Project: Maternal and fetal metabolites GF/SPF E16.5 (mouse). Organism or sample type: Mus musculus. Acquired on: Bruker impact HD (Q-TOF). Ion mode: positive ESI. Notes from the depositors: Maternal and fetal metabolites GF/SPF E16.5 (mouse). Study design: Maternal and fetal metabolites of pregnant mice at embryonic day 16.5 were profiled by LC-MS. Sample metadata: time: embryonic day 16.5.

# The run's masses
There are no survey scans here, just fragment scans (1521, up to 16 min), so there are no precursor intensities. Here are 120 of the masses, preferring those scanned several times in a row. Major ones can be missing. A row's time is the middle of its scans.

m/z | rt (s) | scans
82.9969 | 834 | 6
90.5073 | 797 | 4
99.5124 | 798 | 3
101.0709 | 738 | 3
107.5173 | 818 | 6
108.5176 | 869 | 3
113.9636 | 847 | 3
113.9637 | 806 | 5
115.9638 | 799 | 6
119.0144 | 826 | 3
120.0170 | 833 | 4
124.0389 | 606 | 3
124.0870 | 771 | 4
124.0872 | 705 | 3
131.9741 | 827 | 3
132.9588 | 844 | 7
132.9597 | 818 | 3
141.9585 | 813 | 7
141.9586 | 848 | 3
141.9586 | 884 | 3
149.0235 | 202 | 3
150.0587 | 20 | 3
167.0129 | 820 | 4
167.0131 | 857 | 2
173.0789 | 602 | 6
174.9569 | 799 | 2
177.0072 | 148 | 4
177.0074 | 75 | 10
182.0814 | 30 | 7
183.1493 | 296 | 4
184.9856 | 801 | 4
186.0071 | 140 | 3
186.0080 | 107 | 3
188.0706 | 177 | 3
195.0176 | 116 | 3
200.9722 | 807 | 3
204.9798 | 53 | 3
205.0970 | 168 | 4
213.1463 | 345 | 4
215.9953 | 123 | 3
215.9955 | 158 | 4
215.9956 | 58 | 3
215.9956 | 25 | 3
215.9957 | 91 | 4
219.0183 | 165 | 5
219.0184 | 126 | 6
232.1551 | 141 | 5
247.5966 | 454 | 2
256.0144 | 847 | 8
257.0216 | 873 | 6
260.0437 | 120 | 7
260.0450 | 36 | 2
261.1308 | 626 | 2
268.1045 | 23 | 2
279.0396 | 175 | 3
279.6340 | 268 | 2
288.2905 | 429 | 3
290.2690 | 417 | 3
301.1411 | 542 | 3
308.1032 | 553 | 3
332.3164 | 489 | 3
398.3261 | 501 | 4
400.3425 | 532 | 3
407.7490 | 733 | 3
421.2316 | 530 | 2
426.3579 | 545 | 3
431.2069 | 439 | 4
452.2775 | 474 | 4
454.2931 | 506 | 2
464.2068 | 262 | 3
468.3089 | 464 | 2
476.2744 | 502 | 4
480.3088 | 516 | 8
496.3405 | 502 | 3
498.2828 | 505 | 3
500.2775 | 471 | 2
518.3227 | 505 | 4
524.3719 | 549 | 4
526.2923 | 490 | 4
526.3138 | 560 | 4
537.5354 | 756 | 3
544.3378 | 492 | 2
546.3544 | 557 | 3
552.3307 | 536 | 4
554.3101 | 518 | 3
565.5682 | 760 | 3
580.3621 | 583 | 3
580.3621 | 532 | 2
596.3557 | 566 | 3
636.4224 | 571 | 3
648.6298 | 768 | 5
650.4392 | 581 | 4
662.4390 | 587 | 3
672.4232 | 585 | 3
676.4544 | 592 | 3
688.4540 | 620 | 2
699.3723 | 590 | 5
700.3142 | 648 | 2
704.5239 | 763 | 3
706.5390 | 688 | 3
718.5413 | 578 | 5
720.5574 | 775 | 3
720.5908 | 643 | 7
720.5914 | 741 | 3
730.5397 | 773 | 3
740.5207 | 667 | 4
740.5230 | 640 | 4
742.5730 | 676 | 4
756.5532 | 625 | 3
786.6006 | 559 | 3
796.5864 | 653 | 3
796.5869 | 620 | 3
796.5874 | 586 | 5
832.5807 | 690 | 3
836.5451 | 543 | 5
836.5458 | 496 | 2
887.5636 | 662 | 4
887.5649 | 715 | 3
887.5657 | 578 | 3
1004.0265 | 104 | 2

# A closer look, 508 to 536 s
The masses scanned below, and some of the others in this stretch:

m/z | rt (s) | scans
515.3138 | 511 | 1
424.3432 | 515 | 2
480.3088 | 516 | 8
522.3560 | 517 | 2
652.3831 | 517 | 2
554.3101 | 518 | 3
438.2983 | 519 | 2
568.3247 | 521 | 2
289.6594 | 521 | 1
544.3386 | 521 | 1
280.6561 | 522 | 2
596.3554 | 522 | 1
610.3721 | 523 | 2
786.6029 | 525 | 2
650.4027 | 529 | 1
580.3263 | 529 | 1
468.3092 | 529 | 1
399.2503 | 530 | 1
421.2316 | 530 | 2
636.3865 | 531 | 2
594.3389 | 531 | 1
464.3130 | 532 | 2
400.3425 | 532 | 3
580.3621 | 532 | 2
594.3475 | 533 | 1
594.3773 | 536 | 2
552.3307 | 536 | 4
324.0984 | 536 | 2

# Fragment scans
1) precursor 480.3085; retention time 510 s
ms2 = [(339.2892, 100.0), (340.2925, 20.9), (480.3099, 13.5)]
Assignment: LPE 18:1, C23H46NO7P, [M+H]+; lysophosphatidylethanolamine by its class-specific fragments. Double-bond position and branching are not determined.

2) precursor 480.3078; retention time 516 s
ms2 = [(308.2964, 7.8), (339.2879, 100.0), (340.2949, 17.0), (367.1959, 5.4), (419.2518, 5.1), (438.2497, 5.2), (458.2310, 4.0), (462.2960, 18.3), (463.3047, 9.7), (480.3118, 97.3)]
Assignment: The ion is C23H47NO7P+.

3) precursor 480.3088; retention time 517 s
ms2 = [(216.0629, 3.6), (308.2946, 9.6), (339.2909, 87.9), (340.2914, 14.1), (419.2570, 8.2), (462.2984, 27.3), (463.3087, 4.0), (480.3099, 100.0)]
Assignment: Level 3: LPE 18:1 | C23H46NO7P | [M+H]+.
Peak assignments:
216.0629 = C5H15NO6P+
339.2909 = C21H39O3+
419.2570 = C21H40O6P+ (loss of C2H7NO)
462.2984 = C23H45NO6P+ (loss of H2O)
480.3099 = C23H47NO7P+ precursor

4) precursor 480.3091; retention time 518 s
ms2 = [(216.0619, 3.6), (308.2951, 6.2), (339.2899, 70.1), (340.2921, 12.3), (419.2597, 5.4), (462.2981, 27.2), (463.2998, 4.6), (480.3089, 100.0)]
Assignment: Level 3: LPE 18:1 | C23H46NO7P | [M+H]+.
Peak assignments:
308.2951 = C20H38NO+
339.2899 = C21H39O3+
462.2981 = C23H45NO6P+ (loss of H2O)
480.3089 = C23H47NO7P+ precursor

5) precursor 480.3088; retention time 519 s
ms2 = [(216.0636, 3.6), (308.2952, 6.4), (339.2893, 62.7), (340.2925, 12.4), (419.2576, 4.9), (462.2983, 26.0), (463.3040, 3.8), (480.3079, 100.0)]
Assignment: lysophosphatidylethanolamine; LPE 18:1; C23H46NO7P; [M+H]+.
Peak assignments:
216.0636 = C5H15NO6P+
308.2952 = C20H38NO+
339.2893 = C21H39O3+
419.2576 = C21H40O6P+ (loss of C2H7NO)
462.2983 = C23H45NO6P+ (loss of H2O)
480.3079 = C23H47NO7P+ precursor

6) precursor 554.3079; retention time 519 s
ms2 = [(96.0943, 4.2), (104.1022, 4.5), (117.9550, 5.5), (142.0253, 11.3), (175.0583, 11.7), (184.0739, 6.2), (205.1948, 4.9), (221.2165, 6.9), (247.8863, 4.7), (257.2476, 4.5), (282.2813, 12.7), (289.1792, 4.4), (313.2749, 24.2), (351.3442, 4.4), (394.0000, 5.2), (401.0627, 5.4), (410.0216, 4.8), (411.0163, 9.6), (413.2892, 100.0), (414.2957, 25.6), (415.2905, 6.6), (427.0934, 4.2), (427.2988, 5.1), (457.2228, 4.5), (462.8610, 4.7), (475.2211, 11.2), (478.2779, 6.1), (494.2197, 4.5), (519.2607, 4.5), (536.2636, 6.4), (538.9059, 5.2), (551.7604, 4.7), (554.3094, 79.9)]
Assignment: The ion is C25H49NO10P+. This scan alone may not settle the call.

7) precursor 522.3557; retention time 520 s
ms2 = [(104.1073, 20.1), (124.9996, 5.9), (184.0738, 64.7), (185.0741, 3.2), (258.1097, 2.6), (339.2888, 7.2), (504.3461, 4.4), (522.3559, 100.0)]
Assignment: Fragments are those of a lysophosphatidylcholine. Mass fits LPC 18:1, C26H52NO7P, as [M+H]+.
Peak assignments:
104.1073 = C5H14NO+
124.9996 = C2H6O4P+
184.0738 = C5H15NO4P+
504.3461 = C26H51NO6P+ (loss of H2O)
522.3559 = C26H53NO7P+ precursor

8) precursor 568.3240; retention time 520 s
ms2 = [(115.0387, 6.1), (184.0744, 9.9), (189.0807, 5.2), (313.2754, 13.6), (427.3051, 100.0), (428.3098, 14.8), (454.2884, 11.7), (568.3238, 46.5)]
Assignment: Ion formula probably C26H51NO10P+.

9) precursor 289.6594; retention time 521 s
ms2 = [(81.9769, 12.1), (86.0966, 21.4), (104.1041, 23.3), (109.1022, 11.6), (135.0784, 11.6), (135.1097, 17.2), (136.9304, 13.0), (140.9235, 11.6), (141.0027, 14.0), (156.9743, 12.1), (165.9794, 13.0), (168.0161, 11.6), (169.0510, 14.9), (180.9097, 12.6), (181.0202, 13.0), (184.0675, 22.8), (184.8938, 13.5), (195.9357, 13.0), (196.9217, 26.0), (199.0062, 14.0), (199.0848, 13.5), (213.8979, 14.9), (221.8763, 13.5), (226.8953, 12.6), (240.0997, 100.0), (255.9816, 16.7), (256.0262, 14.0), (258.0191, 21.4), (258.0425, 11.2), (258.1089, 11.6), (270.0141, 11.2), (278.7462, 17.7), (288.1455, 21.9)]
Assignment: Formula: undetermined. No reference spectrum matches.

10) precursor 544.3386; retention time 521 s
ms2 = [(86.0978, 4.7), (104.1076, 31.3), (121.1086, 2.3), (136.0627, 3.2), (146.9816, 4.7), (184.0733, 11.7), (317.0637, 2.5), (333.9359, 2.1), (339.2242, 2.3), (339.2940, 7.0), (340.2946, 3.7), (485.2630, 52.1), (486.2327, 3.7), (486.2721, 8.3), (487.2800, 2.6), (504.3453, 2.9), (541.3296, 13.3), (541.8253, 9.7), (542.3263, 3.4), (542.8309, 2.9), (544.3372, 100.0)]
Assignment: Comes out with scan 7, and the two masses fit one molecule, C26H52NO7P, as [M+H]+ there and [M+Na]+ here. So this ion is probably C26H52NNaO7P+.

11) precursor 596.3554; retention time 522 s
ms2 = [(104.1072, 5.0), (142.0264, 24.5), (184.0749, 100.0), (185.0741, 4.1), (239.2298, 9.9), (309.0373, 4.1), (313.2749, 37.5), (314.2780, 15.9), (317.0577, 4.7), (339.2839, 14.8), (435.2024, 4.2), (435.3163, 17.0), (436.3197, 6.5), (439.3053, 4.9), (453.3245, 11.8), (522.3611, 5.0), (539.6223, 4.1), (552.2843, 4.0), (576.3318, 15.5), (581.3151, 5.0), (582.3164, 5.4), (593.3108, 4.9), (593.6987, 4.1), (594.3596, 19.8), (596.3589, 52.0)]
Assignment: Ion formula probably C28H55NO10P+.

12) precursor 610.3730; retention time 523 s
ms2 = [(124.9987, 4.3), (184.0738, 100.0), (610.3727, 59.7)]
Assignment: The ion is C29H57NO10P+. (p = 0.99).
Peak assignments:
184.0738 = C5H15NO4P+
610.3727 = C29H57NO10P+ precursor

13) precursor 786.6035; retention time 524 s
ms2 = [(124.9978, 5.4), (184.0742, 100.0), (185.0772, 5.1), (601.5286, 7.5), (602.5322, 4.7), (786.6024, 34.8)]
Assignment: [M+H]+ of PC 36:2, C44H84NO8P (rule-based lipid annotation).
Peak assignments:
184.0742 = C5H15NO4P+
602.5322 = C42H68NO+
786.6024 = C44H85NO8P+ precursor

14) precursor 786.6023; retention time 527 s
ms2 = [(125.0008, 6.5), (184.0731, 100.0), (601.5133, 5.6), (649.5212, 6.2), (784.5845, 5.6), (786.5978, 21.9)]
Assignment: [M+H]+ of PC 36:2, C44H84NO8P (rule-based lipid annotation).
Peak assignments:
125.0008 = C2H6O4P+
184.0731 = C5H15NO4P+
649.5212 = C43H69O4+
786.5978 = C44H85NO8P+ precursor

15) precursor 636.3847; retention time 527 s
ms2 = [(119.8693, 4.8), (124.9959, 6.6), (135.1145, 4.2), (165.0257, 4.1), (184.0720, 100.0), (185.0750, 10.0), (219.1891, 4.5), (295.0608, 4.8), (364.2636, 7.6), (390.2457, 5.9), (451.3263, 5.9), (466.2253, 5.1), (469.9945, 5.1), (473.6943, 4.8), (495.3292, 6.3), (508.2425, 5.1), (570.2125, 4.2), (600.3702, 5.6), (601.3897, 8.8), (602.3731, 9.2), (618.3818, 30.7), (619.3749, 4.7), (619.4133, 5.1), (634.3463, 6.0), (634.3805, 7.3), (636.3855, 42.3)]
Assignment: Ion formula probably C31H59NO10P+. This scan alone may not settle the call.

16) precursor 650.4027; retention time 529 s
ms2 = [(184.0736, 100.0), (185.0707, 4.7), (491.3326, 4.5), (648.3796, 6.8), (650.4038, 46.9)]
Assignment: Ion formula probably C32H61NO10P+. (p = 0.64). Class: Glycerophospholipids.
Peak assignments:
184.0736 = C5H15NO4P+
650.4038 = C32H61NO10P+ precursor

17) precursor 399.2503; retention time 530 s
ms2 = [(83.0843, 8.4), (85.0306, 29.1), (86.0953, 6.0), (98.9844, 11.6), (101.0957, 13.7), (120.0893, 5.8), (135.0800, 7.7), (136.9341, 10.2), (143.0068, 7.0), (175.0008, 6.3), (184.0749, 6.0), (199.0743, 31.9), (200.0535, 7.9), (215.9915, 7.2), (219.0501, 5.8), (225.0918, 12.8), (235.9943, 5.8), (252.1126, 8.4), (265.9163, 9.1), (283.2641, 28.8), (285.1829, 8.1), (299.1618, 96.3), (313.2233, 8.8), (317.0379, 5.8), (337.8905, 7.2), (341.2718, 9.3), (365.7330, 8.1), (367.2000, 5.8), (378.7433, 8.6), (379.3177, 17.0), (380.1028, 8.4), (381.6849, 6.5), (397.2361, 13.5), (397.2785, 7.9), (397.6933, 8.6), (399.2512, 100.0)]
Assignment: [M+H]+ of C18H39O7P; best candidate, uncertain: Tri(butoxyethyl)phosphate, CCCCOCCOP(=O)(OCCOCCCC)OCCOCCCC. (p = 0.50). Class: Organic phosphoric acids and derivatives.
Peak assignments:
98.9844 = H4O4P+
101.0957 = C6H13O+
135.0800 = C9H11O+
175.0008 = C2H8O7P+
199.0743 = C6H16O5P+
285.1829 = C12H30O5P+
299.1618 = C12H28O6P+
399.2512 = C18H40O7P+ precursor
Possible structures for C18H39O7P [M+H]+ (probability):
Tri(butoxyethyl)phosphate, CCCCOCCOP(=O)(OCCOCCCC)OCCOCCCC 0.67
tris[1-(2-methylpropoxy)ethyl] phosphate, CC(C)COC(C)OP(=O)(OC(C)OCC(C)C)OC(C)OCC(C)C 0.08
something else 0.25

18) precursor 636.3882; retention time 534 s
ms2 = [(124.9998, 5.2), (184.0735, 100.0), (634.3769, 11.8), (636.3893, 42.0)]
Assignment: Ion formula probably C31H59NO10P+.
Peak assignments:
124.9998 = C2H6O4P+
184.0735 = C5H15NO4P+
636.3893 = C31H59NO10P+ precursor

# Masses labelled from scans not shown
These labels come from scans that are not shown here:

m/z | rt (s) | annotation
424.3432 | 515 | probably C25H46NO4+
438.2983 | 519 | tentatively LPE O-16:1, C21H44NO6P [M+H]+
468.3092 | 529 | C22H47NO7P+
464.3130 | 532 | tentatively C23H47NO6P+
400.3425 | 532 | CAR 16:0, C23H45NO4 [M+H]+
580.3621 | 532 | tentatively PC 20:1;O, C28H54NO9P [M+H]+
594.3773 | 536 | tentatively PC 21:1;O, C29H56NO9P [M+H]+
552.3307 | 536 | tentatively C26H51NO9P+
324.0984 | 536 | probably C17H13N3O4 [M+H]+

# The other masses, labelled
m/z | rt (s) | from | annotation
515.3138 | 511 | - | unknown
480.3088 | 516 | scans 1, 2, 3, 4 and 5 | LPE 18:1, C23H46NO7P [M+H]+
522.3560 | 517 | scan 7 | LPC 18:1, C26H52NO7P [M+H]+
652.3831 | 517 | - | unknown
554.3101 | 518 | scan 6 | probably C25H49NO10P+
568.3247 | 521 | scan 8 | tentatively C26H51NO10P+
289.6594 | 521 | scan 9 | unknown
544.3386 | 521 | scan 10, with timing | probably [M+Na]+ of the molecule that gives 522.3560 (LPC 18:1)
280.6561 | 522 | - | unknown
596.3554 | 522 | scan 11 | tentatively C28H55NO10P+
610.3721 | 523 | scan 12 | C29H57NO10P+
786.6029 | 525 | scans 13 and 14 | PC 36:2, C44H84NO8P [M+H]+
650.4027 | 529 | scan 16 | tentatively C32H61NO10P+
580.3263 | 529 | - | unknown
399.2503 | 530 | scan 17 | tentatively Tri(butoxyethyl)phosphate, C18H39O7P [M+H]+, usually a lab contaminant
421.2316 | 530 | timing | probably [M+Na]+ of the molecule that gives 399.2503 (tentatively Tri(butoxyethyl)phosphate), usually a lab contaminant
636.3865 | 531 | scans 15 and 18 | tentatively C31H59NO10P+
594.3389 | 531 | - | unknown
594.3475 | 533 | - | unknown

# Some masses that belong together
- At 517 s, 2 masses probably come from one molecule, LPC 18:1 (C26H52NO7P): 522.3560 [M+H]+ and 544.3386 [M+Na]+.
- At 530 s, 2 masses probably come from one molecule, tentatively Tri(butoxyethyl)phosphate (C18H39O7P), usually a lab contaminant: 399.2503 [M+H]+ and 421.2316 [M+Na]+.